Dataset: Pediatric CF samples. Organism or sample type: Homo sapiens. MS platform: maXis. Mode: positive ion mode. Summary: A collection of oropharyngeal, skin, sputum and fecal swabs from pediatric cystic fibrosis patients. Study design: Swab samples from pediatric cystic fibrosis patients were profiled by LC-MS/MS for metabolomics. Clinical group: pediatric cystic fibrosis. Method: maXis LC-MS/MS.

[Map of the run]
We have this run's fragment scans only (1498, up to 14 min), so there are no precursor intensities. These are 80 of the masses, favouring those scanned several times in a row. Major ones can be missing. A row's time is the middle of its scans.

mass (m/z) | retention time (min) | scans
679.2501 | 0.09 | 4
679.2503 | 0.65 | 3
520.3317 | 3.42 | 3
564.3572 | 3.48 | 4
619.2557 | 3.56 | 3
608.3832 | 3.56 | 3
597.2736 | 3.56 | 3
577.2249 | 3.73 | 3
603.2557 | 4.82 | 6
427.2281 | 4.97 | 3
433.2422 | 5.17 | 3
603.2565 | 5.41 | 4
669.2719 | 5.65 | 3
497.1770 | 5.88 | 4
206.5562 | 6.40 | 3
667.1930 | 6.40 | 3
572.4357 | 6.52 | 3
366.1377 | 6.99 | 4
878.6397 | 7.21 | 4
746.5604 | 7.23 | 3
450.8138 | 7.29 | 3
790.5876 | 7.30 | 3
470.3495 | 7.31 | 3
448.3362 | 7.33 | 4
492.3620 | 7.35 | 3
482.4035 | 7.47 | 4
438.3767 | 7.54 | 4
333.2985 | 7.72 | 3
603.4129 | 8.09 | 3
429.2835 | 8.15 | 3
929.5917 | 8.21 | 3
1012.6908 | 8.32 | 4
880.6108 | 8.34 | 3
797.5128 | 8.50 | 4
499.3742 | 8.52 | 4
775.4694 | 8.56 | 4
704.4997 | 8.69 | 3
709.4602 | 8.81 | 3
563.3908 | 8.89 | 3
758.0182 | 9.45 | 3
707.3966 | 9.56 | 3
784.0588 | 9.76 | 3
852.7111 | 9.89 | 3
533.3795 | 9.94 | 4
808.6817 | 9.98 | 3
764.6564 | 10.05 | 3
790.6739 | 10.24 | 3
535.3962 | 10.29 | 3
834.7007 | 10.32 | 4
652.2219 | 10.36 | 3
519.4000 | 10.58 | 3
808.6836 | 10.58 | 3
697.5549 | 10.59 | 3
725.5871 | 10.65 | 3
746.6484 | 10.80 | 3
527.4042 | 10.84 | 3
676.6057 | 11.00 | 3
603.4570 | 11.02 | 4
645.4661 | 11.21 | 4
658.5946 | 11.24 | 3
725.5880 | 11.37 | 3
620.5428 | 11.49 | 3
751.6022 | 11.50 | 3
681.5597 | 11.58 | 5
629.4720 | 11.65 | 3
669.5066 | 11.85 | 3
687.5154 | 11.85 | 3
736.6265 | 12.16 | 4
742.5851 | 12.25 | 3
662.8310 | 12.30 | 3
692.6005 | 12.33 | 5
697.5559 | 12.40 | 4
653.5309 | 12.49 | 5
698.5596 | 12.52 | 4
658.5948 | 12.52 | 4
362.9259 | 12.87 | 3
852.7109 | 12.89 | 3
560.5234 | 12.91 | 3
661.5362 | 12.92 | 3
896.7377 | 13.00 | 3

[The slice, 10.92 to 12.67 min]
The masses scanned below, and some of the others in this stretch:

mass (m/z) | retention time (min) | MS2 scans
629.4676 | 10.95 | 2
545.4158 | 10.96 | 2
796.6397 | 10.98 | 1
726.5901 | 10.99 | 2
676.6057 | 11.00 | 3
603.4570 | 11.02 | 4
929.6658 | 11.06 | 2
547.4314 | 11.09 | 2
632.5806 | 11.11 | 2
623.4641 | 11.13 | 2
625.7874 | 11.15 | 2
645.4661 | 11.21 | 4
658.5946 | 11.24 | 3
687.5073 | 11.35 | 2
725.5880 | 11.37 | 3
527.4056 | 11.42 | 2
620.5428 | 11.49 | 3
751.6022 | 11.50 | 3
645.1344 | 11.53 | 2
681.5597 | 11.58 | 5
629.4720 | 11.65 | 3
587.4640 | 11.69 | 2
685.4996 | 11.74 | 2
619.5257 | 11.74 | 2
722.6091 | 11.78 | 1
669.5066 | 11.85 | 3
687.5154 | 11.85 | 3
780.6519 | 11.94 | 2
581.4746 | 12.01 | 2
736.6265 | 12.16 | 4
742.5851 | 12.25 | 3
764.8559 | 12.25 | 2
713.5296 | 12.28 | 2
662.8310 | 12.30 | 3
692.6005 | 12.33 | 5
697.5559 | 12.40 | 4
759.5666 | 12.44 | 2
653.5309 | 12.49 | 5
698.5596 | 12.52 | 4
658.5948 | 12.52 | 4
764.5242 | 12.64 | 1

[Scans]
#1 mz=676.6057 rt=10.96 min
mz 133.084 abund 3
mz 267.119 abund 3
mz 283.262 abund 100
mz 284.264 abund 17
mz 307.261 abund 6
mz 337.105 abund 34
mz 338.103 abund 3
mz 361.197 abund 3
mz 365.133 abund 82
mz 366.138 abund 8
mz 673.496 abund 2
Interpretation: Likely CCCCCCCCCCCCCCCC(=O)OCCOCCOCCOCCOCCOCCCCCCCCCCCCC or a close isomer (C39H78O7, [M+NH4]+).

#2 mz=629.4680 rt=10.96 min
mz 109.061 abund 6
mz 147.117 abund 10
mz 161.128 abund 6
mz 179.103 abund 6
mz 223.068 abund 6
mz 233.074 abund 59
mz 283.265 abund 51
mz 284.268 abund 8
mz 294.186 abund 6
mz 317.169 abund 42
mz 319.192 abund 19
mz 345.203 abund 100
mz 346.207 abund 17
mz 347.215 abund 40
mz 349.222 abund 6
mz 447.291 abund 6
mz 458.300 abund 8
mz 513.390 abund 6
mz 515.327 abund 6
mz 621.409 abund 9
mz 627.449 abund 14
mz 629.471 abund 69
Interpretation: Low-mass fragments fit 161.128 C7H17N2O2+, 147.117 C11H15+.

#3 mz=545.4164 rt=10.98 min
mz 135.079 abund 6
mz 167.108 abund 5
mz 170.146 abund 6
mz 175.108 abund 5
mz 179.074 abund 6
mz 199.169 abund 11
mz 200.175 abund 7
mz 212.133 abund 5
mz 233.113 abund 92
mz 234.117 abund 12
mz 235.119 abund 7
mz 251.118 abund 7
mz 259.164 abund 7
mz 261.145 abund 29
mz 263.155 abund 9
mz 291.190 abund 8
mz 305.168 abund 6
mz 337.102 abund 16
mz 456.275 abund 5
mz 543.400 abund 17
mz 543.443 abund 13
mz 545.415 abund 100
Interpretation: Ion C32H58NaO5+, likely [M+Na]+ of C32H58O5; structure open. This scan alone may not settle the call. (p = 0.74).
Peaks:
  m/z 135.079 C7H12NaO+
  m/z 199.169 C12H23O2+
  m/z 233.113 C12H18NaO3+
  m/z 261.145 C14H22NaO3+
  m/z 545.415 precursor

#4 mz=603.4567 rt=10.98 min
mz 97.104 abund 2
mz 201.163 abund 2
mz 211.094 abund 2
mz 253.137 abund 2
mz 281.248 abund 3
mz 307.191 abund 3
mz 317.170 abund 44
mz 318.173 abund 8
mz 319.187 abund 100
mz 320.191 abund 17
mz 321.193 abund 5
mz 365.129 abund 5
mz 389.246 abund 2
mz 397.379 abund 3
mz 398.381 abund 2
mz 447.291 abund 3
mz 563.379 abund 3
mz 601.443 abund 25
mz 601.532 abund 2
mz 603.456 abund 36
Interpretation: Best ion formula, uncertain: C35H64NaO6+. (p = 0.60).
Possible structures for C35H64O6 [M+Na]+ (probability):
  Giganin, CCCCCCCCCCCCCCC(O)C(O)CCC=CCCC(O)CCCCCC(O)CC1=CC(C)OC1=O: 10%
  Murisolin, CCCCCCCCCCCCC(O)C1CCC(C(O)CCCCCCCCCCC(O)CC2=CC(C)OC2=O)O1: 5%
  CCCCCCCCCCCCCCC(O)C1CC(O)C(CCCCCCCCCC(O)CC2=CC(C)OC2=O)O1: 4%
  Corossoline, CCCCCCCCCCCCC(O)C1CCC(C(O)CCCCC(O)CCCCCCCC2=CC(C)OC2=O)O1: 4%
  Longifolicin, CCCCCCCCCCCCCCC(O)C1CCC(C(O)CCC(O)CCCCCCCC2=CC(C)OC2=O)O1: 3%
  something else: 74%
Peaks:
  m/z 317.170 C17H26NaO4+
  m/z 319.187 C17H28NaO4+
  m/z 603.456 precursor

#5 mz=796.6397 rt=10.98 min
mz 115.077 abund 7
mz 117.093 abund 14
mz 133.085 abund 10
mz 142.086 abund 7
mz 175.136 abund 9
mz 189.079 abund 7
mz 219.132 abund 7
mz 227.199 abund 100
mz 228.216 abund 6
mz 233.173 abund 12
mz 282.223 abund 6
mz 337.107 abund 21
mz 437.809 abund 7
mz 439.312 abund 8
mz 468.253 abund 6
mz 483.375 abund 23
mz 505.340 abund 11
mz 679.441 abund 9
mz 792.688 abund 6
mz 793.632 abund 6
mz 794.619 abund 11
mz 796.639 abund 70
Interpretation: Low-mass fragments fit 142.086 C7H12NO2+.

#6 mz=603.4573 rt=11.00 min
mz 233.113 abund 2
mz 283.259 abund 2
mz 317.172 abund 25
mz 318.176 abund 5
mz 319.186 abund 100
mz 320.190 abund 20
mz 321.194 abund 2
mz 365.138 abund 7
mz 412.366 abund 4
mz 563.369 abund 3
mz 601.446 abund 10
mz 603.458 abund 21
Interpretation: Best ion formula, uncertain: C35H64NaO6+. (p = 0.60).
Possible structures for C35H64O6 [M+Na]+ (probability):
  Giganin, CCCCCCCCCCCCCCC(O)C(O)CCC=CCCC(O)CCCCCC(O)CC1=CC(C)OC1=O: 10%
  Murisolin, CCCCCCCCCCCCC(O)C1CCC(C(O)CCCCCCCCCCC(O)CC2=CC(C)OC2=O)O1: 5%
  CCCCCCCCCCCCCCC(O)C1CC(O)C(CCCCCCCCCC(O)CC2=CC(C)OC2=O)O1: 4%
  Corossoline, CCCCCCCCCCCCC(O)C1CCC(C(O)CCCCC(O)CCCCCCCC2=CC(C)OC2=O)O1: 4%
  Longifolicin, CCCCCCCCCCCCCCC(O)C1CCC(C(O)CCC(O)CCCCCCCC2=CC(C)OC2=O)O1: 3%
  something else: 74%
Peaks:
  m/z 317.172 C17H26NaO4+
  m/z 319.186 C17H28NaO4+
  m/z 603.458 precursor

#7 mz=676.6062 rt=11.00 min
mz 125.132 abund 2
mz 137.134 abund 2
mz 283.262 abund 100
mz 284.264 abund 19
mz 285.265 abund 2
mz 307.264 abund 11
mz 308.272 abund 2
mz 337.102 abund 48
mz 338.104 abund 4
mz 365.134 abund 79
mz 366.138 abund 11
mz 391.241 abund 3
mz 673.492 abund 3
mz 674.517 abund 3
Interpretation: Likely CCCCCCCCCCCCCCCC(=O)OCCOCCOCCOCCOCCOCCCCCCCCCCCCC or a close isomer (C39H78O7, [M+NH4]+).

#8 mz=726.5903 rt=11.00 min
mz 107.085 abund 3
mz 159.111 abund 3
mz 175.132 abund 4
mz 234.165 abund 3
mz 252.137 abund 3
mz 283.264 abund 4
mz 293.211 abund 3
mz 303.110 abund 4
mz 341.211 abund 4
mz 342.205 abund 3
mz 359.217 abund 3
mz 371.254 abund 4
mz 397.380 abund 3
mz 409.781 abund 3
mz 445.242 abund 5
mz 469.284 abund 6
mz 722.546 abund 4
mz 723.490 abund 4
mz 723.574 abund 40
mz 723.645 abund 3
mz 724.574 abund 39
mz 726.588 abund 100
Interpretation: Low-mass fragments fit 107.085 C8H11+.

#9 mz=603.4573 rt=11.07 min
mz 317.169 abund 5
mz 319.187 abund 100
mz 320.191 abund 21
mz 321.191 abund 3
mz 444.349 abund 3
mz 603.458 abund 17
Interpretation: Best ion formula, uncertain: C35H64NaO6+. (p = 0.56).
Possible structures for C35H64O6 [M+Na]+ (probability):
  Longifolicin, CCCCCCCCCCCCCCC(O)C1CCC(C(O)CCC(O)CCCCCCCC2=CC(C)OC2=O)O1: 4%
  Murisolin, CCCCCCCCCCCCC(O)C1CCC(C(O)CCCCCCCCCCC(O)CC2=CC(C)OC2=O)O1: 4%
  Corossoline, CCCCCCCCCCCCC(O)C1CCC(C(O)CCCCC(O)CCCCCCCC2=CC(C)OC2=O)O1: 3%
  something else: 89%
Peaks:
  m/z 319.187 C17H28NaO4+
  m/z 603.458 precursor

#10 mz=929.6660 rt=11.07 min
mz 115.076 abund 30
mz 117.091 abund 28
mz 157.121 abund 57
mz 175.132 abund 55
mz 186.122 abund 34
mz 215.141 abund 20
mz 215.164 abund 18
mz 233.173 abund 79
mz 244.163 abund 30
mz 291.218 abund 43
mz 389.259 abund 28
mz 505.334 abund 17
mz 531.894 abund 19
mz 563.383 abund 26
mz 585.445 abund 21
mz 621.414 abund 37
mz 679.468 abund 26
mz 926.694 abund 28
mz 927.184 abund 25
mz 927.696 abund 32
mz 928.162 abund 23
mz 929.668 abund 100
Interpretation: Low-mass fragments fit 117.091 C6H13O2+.

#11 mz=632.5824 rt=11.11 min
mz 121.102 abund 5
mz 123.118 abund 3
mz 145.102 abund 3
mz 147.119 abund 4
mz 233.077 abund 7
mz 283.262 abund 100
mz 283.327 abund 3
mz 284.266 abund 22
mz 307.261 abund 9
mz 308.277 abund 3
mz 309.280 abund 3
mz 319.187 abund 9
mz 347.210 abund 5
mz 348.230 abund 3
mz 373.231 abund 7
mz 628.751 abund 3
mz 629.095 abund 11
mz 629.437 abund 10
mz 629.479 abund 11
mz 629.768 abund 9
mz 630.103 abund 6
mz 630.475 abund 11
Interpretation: [M+NH4]+ of C37H74O6; a weak lead is CCCCCCCCCCCCCCCC(=O)OCCOCCOCCOCCOCCCCCCCCCCCCC or something close to it. (p = 0.51). Likely class: Fatty Acyls. This scan alone may not settle the call.
Possible structures for C37H74O6 [M+NH4]+ (probability):
  CCCCCCCCCCCCCCCC(=O)OCCOCCOCCOCCOCCCCCCCCCCCCC: 36%
  something else: 64%
Peaks:
  m/z 283.262 C18H35O2+
  m/z 307.261 C20H35O2+

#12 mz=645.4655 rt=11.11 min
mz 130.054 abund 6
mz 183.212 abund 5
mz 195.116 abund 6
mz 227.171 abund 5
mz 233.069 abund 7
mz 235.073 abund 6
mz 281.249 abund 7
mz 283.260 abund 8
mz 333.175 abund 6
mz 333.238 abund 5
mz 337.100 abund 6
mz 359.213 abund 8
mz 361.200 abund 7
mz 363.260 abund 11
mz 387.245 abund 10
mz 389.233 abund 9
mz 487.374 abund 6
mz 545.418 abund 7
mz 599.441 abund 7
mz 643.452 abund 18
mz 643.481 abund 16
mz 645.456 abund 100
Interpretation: Unknown.

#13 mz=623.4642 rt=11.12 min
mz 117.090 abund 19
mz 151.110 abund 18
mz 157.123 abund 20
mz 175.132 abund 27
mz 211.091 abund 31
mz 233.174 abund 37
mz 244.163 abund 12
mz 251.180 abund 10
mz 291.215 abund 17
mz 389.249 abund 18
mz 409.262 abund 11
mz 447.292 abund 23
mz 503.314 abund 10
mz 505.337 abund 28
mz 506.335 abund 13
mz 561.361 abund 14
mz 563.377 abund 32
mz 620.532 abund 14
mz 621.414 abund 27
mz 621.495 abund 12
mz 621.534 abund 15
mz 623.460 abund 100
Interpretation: Best ion formula, uncertain: C38H64NaO5+. This ion alone may not settle the call.

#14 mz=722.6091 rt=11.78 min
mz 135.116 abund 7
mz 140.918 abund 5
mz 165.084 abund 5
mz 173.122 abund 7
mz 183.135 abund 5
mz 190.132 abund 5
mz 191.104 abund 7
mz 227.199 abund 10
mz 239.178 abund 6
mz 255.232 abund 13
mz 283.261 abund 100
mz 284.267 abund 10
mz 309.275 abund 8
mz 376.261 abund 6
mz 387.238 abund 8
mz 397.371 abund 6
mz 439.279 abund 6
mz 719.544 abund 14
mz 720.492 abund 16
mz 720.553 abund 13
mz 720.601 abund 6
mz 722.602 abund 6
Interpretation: Low-mass fragments fit 135.116 C10H15+.

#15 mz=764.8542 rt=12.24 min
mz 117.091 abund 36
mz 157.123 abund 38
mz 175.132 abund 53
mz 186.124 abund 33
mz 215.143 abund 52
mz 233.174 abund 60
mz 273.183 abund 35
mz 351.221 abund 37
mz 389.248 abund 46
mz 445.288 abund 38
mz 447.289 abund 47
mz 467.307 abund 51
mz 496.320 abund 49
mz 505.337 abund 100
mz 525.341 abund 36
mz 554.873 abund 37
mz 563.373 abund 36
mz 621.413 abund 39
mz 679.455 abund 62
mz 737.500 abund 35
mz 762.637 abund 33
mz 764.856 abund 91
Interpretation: Low-mass fragments fit 157.123 C9H17O2+, 117.091 C6H13O2+.

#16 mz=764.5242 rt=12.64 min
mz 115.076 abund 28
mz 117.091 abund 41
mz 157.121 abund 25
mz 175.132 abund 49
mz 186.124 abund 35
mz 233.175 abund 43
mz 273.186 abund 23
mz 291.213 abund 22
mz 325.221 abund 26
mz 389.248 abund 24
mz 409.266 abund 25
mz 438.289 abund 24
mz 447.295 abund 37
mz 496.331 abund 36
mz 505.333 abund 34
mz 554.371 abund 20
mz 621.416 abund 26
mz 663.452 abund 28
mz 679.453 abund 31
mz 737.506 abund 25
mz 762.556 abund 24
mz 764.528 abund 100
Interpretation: Low-mass fragments fit 117.091 C6H13O2+.

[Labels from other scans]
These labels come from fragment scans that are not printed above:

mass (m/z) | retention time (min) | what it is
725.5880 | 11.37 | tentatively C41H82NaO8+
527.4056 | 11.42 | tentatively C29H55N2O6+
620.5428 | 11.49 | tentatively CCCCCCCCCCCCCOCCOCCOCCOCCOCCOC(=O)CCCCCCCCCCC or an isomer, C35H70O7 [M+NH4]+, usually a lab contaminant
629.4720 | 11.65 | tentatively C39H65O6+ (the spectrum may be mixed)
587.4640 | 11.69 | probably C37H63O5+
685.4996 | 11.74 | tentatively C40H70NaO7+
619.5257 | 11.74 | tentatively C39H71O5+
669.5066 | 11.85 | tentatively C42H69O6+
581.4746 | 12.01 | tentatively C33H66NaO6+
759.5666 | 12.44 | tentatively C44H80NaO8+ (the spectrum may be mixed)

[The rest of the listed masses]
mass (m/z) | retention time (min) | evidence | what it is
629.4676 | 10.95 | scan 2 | unknown
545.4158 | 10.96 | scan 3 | probably C32H58O5 [M+Na]+
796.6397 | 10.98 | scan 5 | unknown
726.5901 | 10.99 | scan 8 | unknown
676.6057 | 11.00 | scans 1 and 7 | likely CCCCCCCCCCCCCCCC(=O)OCCOCCOCCOCCOCCOCCCCCCCCCCCCC or an isomer, C39H78O7 [M+NH4]+, usually a lab contaminant
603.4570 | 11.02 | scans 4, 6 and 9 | tentatively C35H64NaO6+
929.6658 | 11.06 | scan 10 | unknown
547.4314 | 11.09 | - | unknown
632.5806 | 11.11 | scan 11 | tentatively CCCCCCCCCCCCCCCC(=O)OCCOCCOCCOCCOCCCCCCCCCCCCC or an isomer, C37H74O6 [M+NH4]+, usually a lab contaminant
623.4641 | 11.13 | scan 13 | tentatively C38H64NaO5+
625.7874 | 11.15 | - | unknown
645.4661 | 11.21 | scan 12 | unknown
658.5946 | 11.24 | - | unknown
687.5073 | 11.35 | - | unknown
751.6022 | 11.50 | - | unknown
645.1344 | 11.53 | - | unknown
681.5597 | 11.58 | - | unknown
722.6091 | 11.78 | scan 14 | unknown
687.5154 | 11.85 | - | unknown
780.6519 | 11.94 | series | probably an ethoxylated polymer, one of a series 44.026 Da apart in neutral mass
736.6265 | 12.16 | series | probably an ethoxylated polymer, one of a series 44.026 Da apart in neutral mass
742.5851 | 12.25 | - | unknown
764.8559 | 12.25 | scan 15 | unknown
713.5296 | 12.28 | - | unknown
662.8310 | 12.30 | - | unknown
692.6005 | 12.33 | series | probably an ethoxylated polymer, one of a series 44.026 Da apart in neutral mass
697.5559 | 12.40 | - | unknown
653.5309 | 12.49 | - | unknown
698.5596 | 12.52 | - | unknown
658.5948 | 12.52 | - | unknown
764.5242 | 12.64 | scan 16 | unknown